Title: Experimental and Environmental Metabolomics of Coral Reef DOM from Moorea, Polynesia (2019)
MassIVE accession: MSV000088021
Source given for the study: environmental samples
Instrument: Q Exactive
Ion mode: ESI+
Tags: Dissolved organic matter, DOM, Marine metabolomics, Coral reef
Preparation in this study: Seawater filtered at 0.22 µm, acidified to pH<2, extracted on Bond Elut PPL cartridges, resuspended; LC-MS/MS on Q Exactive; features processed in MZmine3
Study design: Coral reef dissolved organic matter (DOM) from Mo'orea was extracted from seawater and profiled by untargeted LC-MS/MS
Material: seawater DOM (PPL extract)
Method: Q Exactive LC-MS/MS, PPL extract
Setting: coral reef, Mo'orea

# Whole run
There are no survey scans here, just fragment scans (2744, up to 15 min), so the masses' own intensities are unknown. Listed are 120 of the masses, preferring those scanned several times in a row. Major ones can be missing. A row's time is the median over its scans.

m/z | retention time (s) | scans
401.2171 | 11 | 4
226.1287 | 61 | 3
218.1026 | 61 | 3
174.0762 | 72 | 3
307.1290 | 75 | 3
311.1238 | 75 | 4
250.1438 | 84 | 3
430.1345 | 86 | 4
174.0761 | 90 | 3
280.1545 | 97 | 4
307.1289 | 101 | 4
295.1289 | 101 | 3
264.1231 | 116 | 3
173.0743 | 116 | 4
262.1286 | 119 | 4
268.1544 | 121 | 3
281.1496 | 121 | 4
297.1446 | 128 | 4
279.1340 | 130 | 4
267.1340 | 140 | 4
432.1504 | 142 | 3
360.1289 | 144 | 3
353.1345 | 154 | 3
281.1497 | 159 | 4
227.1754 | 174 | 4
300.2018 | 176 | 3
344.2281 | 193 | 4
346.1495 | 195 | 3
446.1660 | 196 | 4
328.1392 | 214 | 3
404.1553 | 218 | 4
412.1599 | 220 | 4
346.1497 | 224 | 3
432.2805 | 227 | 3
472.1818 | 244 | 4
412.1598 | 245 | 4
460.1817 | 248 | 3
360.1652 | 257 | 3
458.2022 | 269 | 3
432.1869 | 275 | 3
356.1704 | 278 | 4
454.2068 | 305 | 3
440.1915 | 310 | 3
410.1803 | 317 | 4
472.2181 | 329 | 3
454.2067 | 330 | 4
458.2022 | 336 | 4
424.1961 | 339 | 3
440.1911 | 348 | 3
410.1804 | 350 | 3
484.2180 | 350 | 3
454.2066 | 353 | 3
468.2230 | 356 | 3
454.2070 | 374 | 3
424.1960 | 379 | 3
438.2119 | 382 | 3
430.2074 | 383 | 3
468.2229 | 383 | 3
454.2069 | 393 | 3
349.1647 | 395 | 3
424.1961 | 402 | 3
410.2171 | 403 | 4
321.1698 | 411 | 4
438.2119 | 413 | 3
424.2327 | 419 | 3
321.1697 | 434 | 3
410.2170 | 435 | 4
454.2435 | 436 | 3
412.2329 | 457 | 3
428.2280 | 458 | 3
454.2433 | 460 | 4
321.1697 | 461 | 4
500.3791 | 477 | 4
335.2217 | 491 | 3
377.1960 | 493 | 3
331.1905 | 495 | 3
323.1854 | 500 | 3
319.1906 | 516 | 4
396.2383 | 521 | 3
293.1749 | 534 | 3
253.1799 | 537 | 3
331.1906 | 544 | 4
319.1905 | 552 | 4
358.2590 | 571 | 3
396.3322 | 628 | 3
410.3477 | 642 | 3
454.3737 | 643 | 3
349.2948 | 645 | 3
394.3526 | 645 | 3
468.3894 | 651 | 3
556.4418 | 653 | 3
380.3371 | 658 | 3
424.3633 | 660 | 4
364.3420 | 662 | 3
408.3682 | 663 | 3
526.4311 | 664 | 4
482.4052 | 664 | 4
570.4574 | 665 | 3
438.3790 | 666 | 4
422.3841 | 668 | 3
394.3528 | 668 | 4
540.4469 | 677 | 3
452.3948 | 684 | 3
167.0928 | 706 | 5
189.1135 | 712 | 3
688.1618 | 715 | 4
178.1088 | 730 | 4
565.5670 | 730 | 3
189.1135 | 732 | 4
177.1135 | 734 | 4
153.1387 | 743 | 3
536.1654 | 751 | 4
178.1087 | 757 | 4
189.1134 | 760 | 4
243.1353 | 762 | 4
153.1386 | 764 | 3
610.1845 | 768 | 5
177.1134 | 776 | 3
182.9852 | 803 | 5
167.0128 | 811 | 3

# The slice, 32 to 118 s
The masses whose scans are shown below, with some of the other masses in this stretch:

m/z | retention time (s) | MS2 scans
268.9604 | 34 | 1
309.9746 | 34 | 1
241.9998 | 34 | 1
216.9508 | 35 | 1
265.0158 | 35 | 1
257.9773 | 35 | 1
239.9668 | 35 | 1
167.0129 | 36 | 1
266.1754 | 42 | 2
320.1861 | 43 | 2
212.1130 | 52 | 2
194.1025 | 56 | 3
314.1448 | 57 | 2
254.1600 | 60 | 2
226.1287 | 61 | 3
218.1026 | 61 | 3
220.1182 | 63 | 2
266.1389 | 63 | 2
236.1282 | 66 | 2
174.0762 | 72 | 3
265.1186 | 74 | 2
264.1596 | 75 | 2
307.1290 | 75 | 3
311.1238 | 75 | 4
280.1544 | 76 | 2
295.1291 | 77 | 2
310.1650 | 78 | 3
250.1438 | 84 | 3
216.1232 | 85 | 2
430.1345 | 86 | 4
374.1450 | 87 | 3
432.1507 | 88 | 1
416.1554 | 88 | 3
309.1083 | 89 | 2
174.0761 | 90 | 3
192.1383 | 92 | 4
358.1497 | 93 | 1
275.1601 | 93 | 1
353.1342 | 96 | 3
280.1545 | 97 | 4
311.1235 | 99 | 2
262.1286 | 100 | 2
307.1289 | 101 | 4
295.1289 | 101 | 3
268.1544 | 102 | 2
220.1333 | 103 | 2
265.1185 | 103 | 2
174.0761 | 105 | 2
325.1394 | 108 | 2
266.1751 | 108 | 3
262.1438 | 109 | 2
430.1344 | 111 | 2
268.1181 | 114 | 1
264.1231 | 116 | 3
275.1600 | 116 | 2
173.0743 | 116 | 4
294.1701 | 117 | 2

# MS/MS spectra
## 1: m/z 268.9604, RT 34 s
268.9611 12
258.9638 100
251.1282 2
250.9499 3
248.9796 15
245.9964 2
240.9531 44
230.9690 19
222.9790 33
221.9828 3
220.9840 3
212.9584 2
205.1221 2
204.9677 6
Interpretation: Reads as inorganic or metal-containing ion. Estimated probability 0.80.

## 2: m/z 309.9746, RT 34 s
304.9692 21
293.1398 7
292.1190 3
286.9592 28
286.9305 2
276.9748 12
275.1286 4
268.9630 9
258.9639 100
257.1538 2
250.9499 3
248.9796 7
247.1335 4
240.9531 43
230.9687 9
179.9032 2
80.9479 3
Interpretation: Reads as inorganic or metal-containing ion. Estimated probability 0.80.

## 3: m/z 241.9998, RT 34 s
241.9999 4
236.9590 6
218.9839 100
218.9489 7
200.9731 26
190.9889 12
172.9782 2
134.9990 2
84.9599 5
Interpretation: Reads as inorganic or metal-containing ion. Estimated probability 0.80.

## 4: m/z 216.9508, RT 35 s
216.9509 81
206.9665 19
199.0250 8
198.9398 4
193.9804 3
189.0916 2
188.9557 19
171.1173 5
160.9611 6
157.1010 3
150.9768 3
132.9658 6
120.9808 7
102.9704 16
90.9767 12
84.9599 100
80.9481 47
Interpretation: Reads as inorganic or metal-containing ion. Estimated probability 0.80.

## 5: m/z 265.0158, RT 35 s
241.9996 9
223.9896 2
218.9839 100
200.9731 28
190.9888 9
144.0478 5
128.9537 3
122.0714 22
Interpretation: Reads as metal adduct ion. Estimated probability 0.66.

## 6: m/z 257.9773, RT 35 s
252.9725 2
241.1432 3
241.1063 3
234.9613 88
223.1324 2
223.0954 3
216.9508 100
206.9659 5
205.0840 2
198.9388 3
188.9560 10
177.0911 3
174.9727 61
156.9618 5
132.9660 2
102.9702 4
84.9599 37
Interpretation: Reads as inorganic or metal-containing ion. Estimated probability 0.80.

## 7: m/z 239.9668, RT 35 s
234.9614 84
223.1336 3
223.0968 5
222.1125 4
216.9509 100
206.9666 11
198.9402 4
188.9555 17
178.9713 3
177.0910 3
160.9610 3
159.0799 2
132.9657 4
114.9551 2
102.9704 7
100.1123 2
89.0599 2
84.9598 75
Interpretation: Reads as inorganic or metal-containing ion. Estimated probability 0.80.

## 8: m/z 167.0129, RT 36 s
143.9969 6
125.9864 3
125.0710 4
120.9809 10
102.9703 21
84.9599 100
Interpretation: Reads as inorganic or metal-containing ion. Estimated probability 0.80.

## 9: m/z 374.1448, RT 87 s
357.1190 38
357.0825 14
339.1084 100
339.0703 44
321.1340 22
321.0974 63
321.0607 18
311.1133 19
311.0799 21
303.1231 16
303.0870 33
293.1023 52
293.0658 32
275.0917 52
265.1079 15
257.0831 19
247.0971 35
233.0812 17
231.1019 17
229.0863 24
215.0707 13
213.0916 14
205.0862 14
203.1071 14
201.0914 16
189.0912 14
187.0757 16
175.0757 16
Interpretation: C16H24NO9+; most likely C16H20O9 as [M+NH4]+. No structure assigned. Estimated probability 0.98.
Annotated peaks:
  357.1190: C16H21O9+ (loss of NH3)
  339.1084: C16H19O8+ (loss of H2O + NH3)
  321.0974: C16H17O7+ (loss of 2 H2O + NH3)
  311.1133: C15H19O7+ (loss of CH5NO2)
  303.0870: C16H15O6+
  293.1023: C15H17O6+
  293.0658: C14H13O7+
  275.0917: C15H15O5+
  265.1079: C14H17O5+
  247.0971: C14H15O4+
  233.0812: C13H13O4+
  231.1019: C14H15O3+
  229.0863: C14H13O3+
  215.0707: C13H11O3+
  213.0916: C14H13O2+
  205.0862: C12H13O3+
  203.1071: C13H15O2+
  201.0914: C13H13O2+
  189.0912: C12H13O2+
  187.0757: C12H11O2+
  175.0757: C11H11O2+

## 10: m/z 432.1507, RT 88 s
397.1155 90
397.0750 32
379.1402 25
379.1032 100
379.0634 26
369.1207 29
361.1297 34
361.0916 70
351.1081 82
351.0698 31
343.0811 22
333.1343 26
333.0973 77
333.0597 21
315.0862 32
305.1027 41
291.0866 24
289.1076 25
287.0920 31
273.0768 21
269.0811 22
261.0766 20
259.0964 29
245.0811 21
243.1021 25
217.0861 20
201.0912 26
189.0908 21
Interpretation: C18H26NO11+; most likely C18H22O11 as [M+NH4]+. No structure assigned. Estimated probability 0.96.
Annotated peaks:
  379.1032: C18H19O9+ (loss of 2 H2O + NH3)
  361.0916: C18H17O8+
  351.1081: C17H19O8+
  343.0811: C18H15O7+
  333.0973: C17H17O7+
  333.0597: C16H13O8+
  315.0862: C17H15O6+
  305.1027: C16H17O6+
  291.0866: C15H15O6+
  289.1076: C16H17O5+
  287.0920: C16H15O5+
  273.0768: C15H13O5+
  269.0811: C16H13O4+
  259.0964: C15H15O4+
  243.1021: C15H15O3+
  217.0861: C13H13O3+
  201.0912: C13H13O2+
  189.0908: C12H13O2+

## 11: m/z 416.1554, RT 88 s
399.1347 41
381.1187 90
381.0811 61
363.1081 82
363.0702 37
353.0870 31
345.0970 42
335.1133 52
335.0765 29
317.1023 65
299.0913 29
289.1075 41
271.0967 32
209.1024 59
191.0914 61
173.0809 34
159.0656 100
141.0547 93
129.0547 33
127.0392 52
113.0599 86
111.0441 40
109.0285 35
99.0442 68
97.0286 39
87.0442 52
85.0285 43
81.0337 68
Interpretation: C18H26NO10+; most likely C18H22O10 as [M+NH4]+. No structure assigned. Estimated probability 0.97.
Annotated peaks:
  381.1187: C18H21O9+ (loss of H2O + NH3)
  363.1081: C18H19O8+ (loss of 2 H2O + NH3)
  353.0870: C16H17O9+
  345.0970: C18H17O7+
  335.1133: C17H19O7+
  335.0765: C16H15O8+
  317.1023: C17H17O6+
  299.0913: C17H15O5+
  289.1075: C16H17O5+
  271.0967: C16H15O4+
  209.1024: C8H17O6+
  191.0914: C8H15O5+
  173.0809: C8H13O4+
  159.0656: C7H11O4+
  141.0547: C7H9O3+
  129.0547: C6H9O3+
  127.0392: C6H7O3+
  113.0599: C6H9O2+
  111.0441: C6H7O2+
  109.0285: C6H5O2+
  99.0442: C5H7O2+
  97.0286: C5H5O2+
  87.0442: C4H7O2+
  85.0285: C4H5O2+
  81.0337: C5H5O+

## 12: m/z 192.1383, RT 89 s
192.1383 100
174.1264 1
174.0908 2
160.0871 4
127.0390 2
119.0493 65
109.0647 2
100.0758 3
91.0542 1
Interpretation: The ion is C12H18NO+. Estimated probability 1.00. Likely class: Benzene and substituted derivatives.
Annotated peaks:
  192.1383: C12H18NO+ (precursor)
  119.0493: C8H7O+ (loss of C4H11N)
  100.0758: C5H10NO+ (loss of C7H8)

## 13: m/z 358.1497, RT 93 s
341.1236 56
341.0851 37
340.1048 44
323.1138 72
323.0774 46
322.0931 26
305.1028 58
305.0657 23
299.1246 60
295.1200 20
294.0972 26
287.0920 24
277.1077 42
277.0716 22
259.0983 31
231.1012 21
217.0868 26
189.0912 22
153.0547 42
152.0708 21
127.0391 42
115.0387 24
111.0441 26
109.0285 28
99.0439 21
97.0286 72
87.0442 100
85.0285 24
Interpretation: The ion is C16H24NO8+. Estimated probability 0.99.
Annotated peaks:
  341.1236: C16H21O8+ (loss of NH3)
  305.1028: C16H17O6+ (loss of 2 H2O + NH3)
  294.0972: C14H16NO6+
  287.0920: C16H15O5+
  277.1077: C15H17O5+
  277.0716: C14H13O6+
  231.1012: C14H15O3+
  217.0868: C13H13O3+
  189.0912: C12H13O2+
  153.0547: C8H9O3+
  152.0708: C8H10NO2+
  127.0391: C6H7O3+
  115.0387: C5H7O3+
  111.0441: C6H7O2+
  109.0285: C6H5O2+
  99.0439: C5H7O2+
  97.0286: C5H5O2+
  87.0442: C4H7O2+
  85.0285: C4H5O2+

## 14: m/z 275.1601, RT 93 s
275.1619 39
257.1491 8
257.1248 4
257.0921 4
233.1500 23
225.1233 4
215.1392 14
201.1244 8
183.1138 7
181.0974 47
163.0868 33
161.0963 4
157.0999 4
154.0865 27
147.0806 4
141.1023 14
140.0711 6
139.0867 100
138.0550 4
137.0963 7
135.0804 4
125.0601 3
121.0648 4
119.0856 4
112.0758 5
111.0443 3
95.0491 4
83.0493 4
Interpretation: The ion is C12H23N2O5+. Estimated probability 0.95.
Annotated peaks:
  275.1619: C12H23N2O5+ (precursor)
  257.1491: C12H21N2O4+ (loss of H2O)
  233.1500: C10H21N2O4+ (loss of C2H2O)
  215.1392: C10H19N2O3+ (loss of C2H4O2)
  201.1244: C9H17N2O3+ (loss of C3H6O2)
  183.1138: C9H15N2O2+ (loss of C3H8O3)
  181.0974: C9H13N2O2+
  163.0868: C9H11N2O+
  161.0963: C11H13O+
  154.0865: C8H12NO2+
  141.1023: C7H13N2O+
  140.0711: C7H10NO2+
  139.0867: C7H11N2O+
  137.0963: C9H13O+
  112.0758: C6H10NO+
  95.0491: C6H7O+

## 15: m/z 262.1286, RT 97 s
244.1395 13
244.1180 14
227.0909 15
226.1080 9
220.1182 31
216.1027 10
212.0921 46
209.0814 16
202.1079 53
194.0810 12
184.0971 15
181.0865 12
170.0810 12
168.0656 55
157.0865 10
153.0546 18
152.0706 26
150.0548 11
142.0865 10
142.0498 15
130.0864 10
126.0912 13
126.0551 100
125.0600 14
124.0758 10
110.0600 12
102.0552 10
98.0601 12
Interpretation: The ion is C11H20NO6+. Estimated probability 1.00.
Annotated peaks:
  244.1180: C11H18NO5+ (loss of H2O)
  227.0909: C11H15O5+ (loss of H2O + NH3)
  226.1080: C11H16NO4+ (loss of 2 H2O)
  220.1182: C9H18NO5+ (loss of C2H2O)
  212.0921: C10H14NO4+
  209.0814: C11H13O4+ (loss of 2 H2O + NH3)
  202.1079: C9H16NO4+ (loss of C2H4O2)
  194.0810: C10H12NO3+
  184.0971: C9H14NO3+ (loss of C2H6O3)
  181.0865: C10H13O3+
  170.0810: C8H12NO3+ (loss of C3H8O3)
  168.0656: C8H10NO3+
  157.0865: C8H13O3+
  153.0546: C8H9O3+
  152.0706: C8H10NO2+
  150.0548: C8H8NO2+
  142.0865: C7H12NO2+
  142.0498: C6H8NO3+
  130.0864: C6H12NO2+
  126.0912: C7H12NO+
  126.0551: C6H8NO2+
  125.0600: C7H9O2+
  124.0758: C7H10NO+
  110.0600: C6H8NO+
  102.0552: C4H8NO2+
  98.0601: C5H8NO+

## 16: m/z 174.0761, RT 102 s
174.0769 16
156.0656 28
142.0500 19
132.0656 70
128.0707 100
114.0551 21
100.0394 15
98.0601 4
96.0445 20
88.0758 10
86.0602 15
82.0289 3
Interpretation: C7H12NO4+; most likely C7H11NO4 as [M+H]+. No structure assigned. Estimated probability 1.00. Likely class: Carboxylic acids and derivatives.
Annotated peaks:
  174.0769: C7H12NO4+ (precursor)
  156.0656: C7H10NO3+ (loss of H2O)
  142.0500: C6H8NO3+ (loss of CH4O)
  132.0656: C5H10NO3+ (loss of C2H2O)
  128.0707: C6H10NO2+ (loss of CH2O2)
  114.0551: C5H8NO2+ (loss of C2H4O2)
  100.0394: C4H6NO2+ (loss of C3H6O2)
  98.0601: C5H8NO+ (loss of C2H4O3)
  96.0445: C5H6NO+ (loss of C2H6O3)
  88.0758: C4H10NO+ (loss of C3H2O3)
  86.0602: C4H8NO+ (loss of C3H4O3)

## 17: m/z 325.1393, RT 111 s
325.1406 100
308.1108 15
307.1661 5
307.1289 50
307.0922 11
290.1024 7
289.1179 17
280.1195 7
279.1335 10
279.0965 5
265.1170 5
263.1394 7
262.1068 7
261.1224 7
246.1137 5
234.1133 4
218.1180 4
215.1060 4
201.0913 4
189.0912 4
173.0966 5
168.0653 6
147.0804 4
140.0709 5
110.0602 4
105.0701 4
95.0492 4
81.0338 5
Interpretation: The ion is C15H21N2O6+. Estimated probability 0.99.
Annotated peaks:
  325.1406: C15H21N2O6+ (precursor)
  307.1289: C15H19N2O5+ (loss of H2O)
  290.1024: C15H16NO5+ (loss of H2O + NH3)
  289.1179: C15H17N2O4+ (loss of 2 H2O)
  279.1335: C14H19N2O4+ (loss of CH2O2)
  263.1394: C14H19N2O3+ (loss of CH2O3)
  262.1068: C14H16NO4+ (loss of CH5NO2)
  234.1133: C13H16NO3+ (loss of C2H5NO3)
  218.1180: C13H16NO2+
  215.1060: C14H15O2+
  201.0913: C13H13O2+
  189.0912: C12H13O2+
  173.0966: C12H13O+
  168.0653: C8H10NO3+
  147.0804: C10H11O+
  140.0709: C7H10NO2+
  110.0602: C6H8NO+
  105.0701: C8H9+
  95.0492: C6H7O+
  81.0338: C5H5O+

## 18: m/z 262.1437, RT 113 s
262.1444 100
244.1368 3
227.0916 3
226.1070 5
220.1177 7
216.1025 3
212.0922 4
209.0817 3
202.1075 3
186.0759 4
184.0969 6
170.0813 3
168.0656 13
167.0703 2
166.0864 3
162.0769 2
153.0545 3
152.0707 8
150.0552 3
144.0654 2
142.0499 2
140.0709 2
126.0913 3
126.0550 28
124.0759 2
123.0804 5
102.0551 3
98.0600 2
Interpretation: The ion is C15H20NO3+. Estimated probability 0.91.
Annotated peaks:
  262.1444: C15H20NO3+ (precursor)
  216.1025: C13H14NO2+ (loss of C2H6O)
  184.0969: C9H14NO3+ (loss of C6H6)
  170.0813: C8H12NO3+ (loss of C7H8)
  168.0656: C8H10NO3+ (loss of C7H10)
  167.0703: C9H11O3+ (loss of C6H9N)
  166.0864: C9H12NO2+ (loss of C6H8O)
  153.0545: C8H9O3+
  152.0707: C8H10NO2+
  150.0552: C8H8NO2+
  144.0654: C6H10NO3+
  142.0499: C6H8NO3+
  140.0709: C7H10NO2+
  126.0913: C7H12NO+
  126.0550: C6H8NO2+
  124.0759: C7H10NO+
  123.0804: C8H11O+
  102.0551: C4H8NO2+
  98.0600: C5H8NO+

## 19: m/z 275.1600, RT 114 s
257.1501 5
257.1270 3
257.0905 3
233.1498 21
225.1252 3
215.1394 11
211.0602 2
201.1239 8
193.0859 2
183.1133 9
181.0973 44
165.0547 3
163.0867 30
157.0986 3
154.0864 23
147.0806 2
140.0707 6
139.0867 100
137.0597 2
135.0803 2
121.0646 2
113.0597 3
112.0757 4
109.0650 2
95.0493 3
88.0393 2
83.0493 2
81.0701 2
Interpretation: The ion is C12H23N2O5+. Estimated probability 0.95.
Annotated peaks:
  257.1501: C12H21N2O4+ (loss of H2O)
  233.1498: C10H21N2O4+ (loss of C2H2O)
  215.1394: C10H19N2O3+ (loss of C2H4O2)
  201.1239: C9H17N2O3+ (loss of C3H6O2)
  183.1133: C9H15N2O2+ (loss of C3H8O3)
  181.0973: C9H13N2O2+
  163.0867: C9H11N2O+
  154.0864: C8H12NO2+
  140.0707: C7H10NO2+
  139.0867: C7H11N2O+

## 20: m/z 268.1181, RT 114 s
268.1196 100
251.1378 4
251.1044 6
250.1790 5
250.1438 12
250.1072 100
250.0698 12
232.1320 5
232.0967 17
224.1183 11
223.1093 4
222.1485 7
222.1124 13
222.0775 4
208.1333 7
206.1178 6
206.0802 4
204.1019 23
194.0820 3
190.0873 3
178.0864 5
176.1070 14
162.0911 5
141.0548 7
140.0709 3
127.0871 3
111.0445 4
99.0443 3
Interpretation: C13H18NO5+; most likely C13H17NO5 as [M+H]+. No structure assigned. Estimated probability 0.91.
Annotated peaks:
  268.1196: C13H18NO5+ (precursor)
  250.1072: C13H16NO4+ (loss of H2O)
  232.0967: C13H14NO3+ (loss of 2 H2O)
  222.1124: C12H16NO3+ (loss of CH2O2)
  206.1178: C12H16NO2+ (loss of CH2O3)
  204.1019: C12H14NO2+ (loss of CH2O2 + H2O)
  178.0864: C10H12NO2+ (loss of C3H6O3)
  176.1070: C11H14NO+ (loss of C2H4O4)
  162.0911: C10H12NO+
  141.0548: C7H9O3+

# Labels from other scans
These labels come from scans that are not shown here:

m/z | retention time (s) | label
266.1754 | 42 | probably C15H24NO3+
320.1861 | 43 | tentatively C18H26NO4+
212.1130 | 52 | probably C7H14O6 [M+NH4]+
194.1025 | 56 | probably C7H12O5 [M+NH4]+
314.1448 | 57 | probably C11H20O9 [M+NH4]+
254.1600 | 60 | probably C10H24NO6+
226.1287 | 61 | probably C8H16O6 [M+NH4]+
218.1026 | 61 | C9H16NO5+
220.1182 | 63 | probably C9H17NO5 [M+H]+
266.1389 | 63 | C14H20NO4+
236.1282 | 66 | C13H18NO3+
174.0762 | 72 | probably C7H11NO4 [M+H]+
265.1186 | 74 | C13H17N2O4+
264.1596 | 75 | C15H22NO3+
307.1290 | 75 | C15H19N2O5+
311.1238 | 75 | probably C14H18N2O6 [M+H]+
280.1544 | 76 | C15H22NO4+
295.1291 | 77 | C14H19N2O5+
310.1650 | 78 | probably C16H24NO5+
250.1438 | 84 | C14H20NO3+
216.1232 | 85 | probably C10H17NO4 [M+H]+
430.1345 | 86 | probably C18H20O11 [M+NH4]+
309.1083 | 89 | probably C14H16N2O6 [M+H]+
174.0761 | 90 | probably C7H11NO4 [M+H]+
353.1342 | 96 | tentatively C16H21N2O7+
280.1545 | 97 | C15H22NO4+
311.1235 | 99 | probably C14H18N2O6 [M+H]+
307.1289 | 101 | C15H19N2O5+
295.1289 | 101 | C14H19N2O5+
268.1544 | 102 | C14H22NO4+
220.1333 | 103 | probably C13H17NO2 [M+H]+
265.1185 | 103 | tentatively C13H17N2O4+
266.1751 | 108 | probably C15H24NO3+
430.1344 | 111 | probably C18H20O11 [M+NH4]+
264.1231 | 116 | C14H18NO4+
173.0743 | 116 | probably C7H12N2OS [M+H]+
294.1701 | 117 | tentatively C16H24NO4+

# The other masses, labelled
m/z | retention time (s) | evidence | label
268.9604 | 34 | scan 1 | probably an inorganic or metal-containing ion
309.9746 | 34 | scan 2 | probably an inorganic or metal-containing ion
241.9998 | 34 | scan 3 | probably an inorganic or metal-containing ion
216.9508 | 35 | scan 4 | probably an inorganic or metal-containing ion
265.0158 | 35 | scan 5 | probably a metal adduct ion
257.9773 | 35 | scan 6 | probably an inorganic or metal-containing ion
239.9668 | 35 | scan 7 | probably an inorganic or metal-containing ion
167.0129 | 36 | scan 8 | probably an inorganic or metal-containing ion
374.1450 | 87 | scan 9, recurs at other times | probably C16H20O9 [M+NH4]+ (perhaps background, or a peak's tail)
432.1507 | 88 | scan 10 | probably C18H22O11 [M+NH4]+
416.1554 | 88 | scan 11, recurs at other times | probably C18H22O10 [M+NH4]+ (perhaps background, or a peak's tail)
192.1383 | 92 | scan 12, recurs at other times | C12H18NO+ (perhaps background, or a peak's tail)
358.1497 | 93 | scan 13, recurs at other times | C16H24NO8+ (perhaps background, or a peak's tail)
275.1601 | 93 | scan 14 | C12H23N2O5+
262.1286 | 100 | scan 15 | C11H20NO6+
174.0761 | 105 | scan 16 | probably C7H11NO4 [M+H]+
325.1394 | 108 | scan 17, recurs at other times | C15H21N2O6+ (perhaps background, or a peak's tail)
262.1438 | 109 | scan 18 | C15H20NO3+
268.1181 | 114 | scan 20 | probably C13H17NO5 [M+H]+
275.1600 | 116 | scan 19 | C12H23N2O5+